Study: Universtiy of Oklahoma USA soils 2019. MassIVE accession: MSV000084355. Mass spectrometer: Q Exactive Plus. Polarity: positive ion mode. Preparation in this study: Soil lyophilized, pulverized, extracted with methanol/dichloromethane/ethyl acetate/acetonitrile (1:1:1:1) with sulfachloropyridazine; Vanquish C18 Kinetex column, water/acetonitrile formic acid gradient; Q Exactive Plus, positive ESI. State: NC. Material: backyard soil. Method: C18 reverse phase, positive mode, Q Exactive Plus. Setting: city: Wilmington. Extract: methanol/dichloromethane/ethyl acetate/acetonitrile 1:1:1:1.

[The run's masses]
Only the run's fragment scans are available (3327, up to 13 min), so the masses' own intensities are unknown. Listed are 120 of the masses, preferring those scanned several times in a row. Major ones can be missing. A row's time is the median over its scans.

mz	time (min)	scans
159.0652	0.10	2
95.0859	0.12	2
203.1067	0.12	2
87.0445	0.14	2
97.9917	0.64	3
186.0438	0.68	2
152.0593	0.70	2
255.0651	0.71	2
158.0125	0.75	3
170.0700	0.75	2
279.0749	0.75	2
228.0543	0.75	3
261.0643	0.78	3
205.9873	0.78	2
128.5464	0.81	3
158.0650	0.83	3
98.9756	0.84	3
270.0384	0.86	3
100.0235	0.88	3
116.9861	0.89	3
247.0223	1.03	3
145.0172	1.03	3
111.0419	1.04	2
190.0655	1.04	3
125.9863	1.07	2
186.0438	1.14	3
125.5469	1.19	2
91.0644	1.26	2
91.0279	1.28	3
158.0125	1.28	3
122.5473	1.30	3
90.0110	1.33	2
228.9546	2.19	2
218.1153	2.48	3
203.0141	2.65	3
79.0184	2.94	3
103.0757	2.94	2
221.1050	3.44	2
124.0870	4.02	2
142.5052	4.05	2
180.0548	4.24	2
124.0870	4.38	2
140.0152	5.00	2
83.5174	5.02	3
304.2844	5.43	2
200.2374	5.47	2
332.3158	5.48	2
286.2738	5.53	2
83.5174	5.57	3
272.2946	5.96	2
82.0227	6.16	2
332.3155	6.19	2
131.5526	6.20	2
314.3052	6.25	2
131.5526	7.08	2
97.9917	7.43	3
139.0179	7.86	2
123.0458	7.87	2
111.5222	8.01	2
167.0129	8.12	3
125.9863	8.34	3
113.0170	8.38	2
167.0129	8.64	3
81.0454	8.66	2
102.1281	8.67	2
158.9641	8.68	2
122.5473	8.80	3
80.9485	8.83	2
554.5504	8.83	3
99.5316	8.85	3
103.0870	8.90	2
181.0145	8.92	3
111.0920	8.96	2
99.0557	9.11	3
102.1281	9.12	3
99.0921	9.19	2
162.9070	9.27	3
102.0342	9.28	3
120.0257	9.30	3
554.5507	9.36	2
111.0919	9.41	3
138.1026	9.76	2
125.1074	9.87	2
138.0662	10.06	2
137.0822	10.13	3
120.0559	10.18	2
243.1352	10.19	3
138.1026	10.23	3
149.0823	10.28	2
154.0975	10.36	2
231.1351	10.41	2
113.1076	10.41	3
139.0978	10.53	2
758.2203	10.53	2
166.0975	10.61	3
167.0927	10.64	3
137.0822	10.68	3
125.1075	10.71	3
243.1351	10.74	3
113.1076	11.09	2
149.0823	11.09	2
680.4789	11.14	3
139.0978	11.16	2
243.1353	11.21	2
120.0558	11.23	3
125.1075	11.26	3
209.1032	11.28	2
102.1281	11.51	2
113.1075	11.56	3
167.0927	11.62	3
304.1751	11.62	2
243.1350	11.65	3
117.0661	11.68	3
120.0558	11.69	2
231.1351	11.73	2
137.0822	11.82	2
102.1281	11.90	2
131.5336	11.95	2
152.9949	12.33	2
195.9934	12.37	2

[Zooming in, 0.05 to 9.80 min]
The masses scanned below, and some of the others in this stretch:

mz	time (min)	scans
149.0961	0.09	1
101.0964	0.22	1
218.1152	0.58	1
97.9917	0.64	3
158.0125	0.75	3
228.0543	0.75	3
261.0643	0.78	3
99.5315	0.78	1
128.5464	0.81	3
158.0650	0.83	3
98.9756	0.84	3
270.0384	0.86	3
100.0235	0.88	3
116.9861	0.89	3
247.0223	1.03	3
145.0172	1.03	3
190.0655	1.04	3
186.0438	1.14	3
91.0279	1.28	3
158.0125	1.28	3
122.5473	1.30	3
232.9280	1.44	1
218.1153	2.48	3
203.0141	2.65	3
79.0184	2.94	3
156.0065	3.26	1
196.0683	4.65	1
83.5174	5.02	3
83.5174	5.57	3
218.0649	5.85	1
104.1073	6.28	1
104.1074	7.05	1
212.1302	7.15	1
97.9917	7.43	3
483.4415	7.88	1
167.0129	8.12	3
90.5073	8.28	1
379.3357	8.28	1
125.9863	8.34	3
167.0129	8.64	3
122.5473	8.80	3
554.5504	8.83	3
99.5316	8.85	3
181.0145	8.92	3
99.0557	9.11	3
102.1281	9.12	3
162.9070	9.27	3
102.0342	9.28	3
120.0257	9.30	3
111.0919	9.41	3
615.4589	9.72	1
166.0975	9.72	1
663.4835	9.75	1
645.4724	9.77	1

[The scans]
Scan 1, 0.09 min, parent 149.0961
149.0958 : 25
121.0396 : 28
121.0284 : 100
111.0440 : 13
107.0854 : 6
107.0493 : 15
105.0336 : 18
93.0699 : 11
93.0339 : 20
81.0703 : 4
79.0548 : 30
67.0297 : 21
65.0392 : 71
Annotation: Ion formula C10H13O+; adduct and structure open.
Ranked candidates for C10H14O2 [M+H-H2O]+:
4-butoxyphenol, CCCCOc1ccc(O)cc1: 0.30
not listed: 0.70

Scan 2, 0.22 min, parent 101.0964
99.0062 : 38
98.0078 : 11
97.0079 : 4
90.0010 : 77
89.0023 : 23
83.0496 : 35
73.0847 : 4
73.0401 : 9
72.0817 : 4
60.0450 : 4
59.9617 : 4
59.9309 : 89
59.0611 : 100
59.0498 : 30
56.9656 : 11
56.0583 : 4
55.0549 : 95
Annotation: Ion formula C6H13O+; adduct and structure open. A better scan would help confirm this. Some main peaks are unassigned, so the spectrum may be mixed.

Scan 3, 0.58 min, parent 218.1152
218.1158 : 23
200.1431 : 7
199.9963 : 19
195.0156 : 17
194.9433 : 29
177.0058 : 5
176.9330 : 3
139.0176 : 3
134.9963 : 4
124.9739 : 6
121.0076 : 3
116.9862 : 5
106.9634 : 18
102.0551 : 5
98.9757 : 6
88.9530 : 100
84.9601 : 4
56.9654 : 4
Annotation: Tentative composition C11H17NNaO2+. This ion alone may not settle the call. Some main peaks are unassigned, so the spectrum may be mixed.

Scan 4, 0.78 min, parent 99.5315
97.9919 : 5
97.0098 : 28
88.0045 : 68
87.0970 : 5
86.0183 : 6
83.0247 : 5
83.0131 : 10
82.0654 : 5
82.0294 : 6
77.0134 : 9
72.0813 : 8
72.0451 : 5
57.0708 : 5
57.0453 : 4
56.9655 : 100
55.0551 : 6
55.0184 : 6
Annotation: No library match. No formula scored well.

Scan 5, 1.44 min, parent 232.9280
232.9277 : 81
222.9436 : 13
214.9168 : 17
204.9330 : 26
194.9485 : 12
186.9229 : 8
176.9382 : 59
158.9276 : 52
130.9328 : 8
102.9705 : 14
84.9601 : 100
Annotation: Likely inorganic or metal-containing ion.

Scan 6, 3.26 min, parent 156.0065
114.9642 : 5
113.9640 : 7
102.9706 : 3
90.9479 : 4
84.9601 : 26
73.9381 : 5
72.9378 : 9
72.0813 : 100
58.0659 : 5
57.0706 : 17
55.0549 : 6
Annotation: Likely inorganic or metal-containing ion. A better scan would help confirm this.

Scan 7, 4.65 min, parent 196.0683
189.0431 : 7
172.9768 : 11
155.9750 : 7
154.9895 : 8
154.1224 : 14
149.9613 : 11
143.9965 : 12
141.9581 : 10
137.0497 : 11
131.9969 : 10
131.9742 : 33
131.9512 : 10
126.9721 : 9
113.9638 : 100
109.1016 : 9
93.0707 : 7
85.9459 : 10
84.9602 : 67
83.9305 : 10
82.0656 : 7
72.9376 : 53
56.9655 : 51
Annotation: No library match. No formula scored well.

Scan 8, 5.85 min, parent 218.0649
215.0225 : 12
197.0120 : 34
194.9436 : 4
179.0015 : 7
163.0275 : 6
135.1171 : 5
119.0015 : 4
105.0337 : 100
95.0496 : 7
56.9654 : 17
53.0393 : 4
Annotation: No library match. No formula scored well.

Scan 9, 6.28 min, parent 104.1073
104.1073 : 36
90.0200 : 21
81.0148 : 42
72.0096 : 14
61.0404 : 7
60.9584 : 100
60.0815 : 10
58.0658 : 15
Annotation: Tentative composition C5H14NO+. A better scan would help confirm this. Some main peaks are unassigned, so the spectrum may be mixed.

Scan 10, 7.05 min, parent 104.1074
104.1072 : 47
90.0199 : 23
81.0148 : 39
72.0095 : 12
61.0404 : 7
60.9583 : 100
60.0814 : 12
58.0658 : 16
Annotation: Peaks explained: 60.0814 C3H10N+, 58.0658 C3H8N+. Tentative composition C5H14NO+. Some main peaks are unassigned, so the spectrum may be mixed.

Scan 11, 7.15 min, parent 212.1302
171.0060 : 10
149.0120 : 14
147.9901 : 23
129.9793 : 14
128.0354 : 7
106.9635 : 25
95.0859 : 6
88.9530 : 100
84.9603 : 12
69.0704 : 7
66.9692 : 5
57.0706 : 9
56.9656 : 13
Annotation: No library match. No formula scored well. Small ions: 95.0859 C7H11+, 69.0704 C5H9+, 57.0706 C4H9+.

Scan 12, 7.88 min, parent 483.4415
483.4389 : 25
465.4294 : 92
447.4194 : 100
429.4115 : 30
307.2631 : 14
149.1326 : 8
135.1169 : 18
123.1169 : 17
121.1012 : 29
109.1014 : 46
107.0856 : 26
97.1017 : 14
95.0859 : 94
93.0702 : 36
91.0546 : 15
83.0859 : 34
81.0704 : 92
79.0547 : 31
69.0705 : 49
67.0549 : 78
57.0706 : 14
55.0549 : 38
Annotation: C30H59O4+; most likely C30H58O4 as [M+H]+. No structure assigned. Class: Fatty Acyls.
Ranked candidates for C30H58O4 [M+H]+:
CCCCCCCCCCC(O)C1CCC(C2CCC(C(O)CCCCCCCCCC)O2)O1: 0.11
CCCCCCCCCCCCC(O)C1CCC(C2CCC(C(O)CCCCCCCC)O2)O1: 0.06
not listed: 0.83

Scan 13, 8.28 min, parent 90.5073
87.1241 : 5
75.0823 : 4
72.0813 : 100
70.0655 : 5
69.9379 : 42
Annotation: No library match. No formula scored well.

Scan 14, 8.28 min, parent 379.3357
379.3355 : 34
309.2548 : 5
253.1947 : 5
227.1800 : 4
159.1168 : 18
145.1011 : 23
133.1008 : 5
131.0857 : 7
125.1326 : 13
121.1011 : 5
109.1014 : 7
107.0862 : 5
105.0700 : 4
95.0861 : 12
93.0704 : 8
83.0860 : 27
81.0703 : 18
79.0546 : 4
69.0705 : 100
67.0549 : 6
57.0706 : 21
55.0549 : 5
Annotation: Ion formula C28H43+; adduct and structure open. Class: Steroids and steroid derivatives.
Ranked candidates:
Ergosterol, CC(C)C(C)C=CC(C)C1CCC2C3=CC=C4CC(O)CCC4(C)C3CCC21C as [M+H-H2O]+: 0.26
CC(C)C(C)C=CC(C)C1CCC2C3C(O)C=C4CC(O)CCC4(C)C3CCC12C as [M+H-2H2O]+: 0.08
CC1=C(C=CC2=CCCC3(C)C2CCC3C(C)C=CC(C)C(C)C)CC(O)CC1 as [M+H-H2O]+: 0.04
ergosta-7,22-diene-3beta,6beta-diol, CC(C)C(C)C=CC(C)C1CCC2C3=CC(O)C4CC(O)CCC4(C)C3CCC21C as [M+H-2H2O]+: 0.03
not listed: 0.59

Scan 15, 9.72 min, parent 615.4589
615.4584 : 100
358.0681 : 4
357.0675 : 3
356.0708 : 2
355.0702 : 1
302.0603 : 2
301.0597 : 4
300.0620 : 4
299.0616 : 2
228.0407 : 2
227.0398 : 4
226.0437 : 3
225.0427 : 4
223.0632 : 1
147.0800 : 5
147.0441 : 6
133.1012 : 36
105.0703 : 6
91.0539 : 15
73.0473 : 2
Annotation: Tentative composition C36H64NaO6+. A better scan would help confirm this.

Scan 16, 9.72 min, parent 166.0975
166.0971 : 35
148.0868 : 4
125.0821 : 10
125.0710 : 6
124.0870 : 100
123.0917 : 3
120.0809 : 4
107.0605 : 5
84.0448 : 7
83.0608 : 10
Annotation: Assigned ions: 125.0710 C6H9N2O+, 124.0870 C6H10N3+, 107.0605 C6H7N2+, 84.0448 C4H6NO+, 83.0608 C4H7N2+. C8H12N3O+; most likely C8H11N3O as [M+H]+. No structure assigned.
Ranked candidates for C8H11N3O [M+H]+:
N-(2,5-dimethylpyrimidin-4-yl)acetamide, CC(=O)Nc1nc(C)ncc1C (in silico): 0.09
CC(=O)Nc1cnc(C)nc1C (in silico): 0.04
CC(=O)Nc1nc(C)cnc1C (in silico): 0.04
not listed: 0.83

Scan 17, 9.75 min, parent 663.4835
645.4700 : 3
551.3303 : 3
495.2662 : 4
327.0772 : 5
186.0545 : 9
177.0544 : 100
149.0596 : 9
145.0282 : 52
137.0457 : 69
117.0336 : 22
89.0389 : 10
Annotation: Fragment formulas: 177.0544 C10H9O3+, 149.0596 C9H9O2+, 145.0282 C9H5O2+, 137.0457 C4H9O5+, 117.0336 C8H5O+, 89.0389 C7H5+. Tentatively COc1cc(C=CC(=O)OCCCCCCCCCCCCCCCCCCCCCCCCCC(=O)OCC(O)CO)ccc1O or a related isomer (C39H66O8, [M+H]+).

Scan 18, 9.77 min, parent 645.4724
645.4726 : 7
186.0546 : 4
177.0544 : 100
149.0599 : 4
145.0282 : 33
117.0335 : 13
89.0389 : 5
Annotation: Elutes with scan 17, and the two masses fit one molecule, C39H66O8, as [M+H]+ there and [M+H-H2O]+ here. That would make the ion C39H65O7+.

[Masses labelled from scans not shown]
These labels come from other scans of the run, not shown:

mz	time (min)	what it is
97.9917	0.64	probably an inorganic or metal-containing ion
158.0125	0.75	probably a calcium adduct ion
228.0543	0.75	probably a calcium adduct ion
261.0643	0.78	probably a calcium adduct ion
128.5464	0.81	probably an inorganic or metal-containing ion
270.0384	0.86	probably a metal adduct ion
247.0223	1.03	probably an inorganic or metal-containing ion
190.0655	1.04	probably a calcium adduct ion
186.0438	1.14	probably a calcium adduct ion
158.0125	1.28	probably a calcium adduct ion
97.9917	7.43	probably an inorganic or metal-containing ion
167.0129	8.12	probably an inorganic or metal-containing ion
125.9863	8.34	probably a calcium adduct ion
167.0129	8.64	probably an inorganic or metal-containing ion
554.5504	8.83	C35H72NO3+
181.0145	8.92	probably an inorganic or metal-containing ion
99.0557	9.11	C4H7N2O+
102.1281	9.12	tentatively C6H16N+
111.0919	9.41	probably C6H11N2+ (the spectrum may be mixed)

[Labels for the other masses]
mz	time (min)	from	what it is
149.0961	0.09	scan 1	C10H13O+
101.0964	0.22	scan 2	probably C6H13O+ (the spectrum may be mixed)
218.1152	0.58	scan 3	tentatively C11H17NNaO2+ (the spectrum may be mixed)
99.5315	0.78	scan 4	unassigned
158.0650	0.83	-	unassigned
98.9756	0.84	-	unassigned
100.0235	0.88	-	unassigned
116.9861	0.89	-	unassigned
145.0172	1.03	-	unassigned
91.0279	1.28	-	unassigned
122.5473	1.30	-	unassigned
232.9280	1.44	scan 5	probably an inorganic or metal-containing ion
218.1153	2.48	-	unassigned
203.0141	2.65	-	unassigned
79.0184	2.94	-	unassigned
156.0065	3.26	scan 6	probably an inorganic or metal-containing ion
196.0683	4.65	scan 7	unassigned
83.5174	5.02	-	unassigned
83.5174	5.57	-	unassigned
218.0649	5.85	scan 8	unassigned
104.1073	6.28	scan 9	tentatively C5H14NO+ (the spectrum may be mixed)
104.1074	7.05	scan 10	tentatively C5H14NO+ (the spectrum may be mixed)
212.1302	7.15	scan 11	unassigned
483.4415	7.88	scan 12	probably C30H58O4 [M+H]+
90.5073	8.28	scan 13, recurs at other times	unassigned (perhaps background, or a peak's tail)
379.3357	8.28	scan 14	C28H43+
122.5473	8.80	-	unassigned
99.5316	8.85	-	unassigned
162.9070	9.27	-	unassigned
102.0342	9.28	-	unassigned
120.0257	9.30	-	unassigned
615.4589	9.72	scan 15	tentatively C36H64NaO6+
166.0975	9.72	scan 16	probably C8H11N3O [M+H]+
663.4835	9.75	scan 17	tentatively COc1cc(C=CC(=O)OCCCCCCCCCCCCCCCCCCCCCCCCCC(=O)OCC(O)CO)ccc1O or an isomer, C39H66O8 [M+H]+
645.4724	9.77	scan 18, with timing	probably [M+H-H2O]+ of the molecule that gives 663.4835 (C39H66O8)

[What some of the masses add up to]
- At 9.75 min, 2 masses probably come from one molecule, tentatively COc1cc(C=CC(=O)OCCCCCCCCCCCCCCCCCCCCCCCCCC(=O)OCC(O)CO)ccc1O or an isomer (C39H66O8): 663.4835 [M+H]+ and 645.4724 [M+H-H2O]+.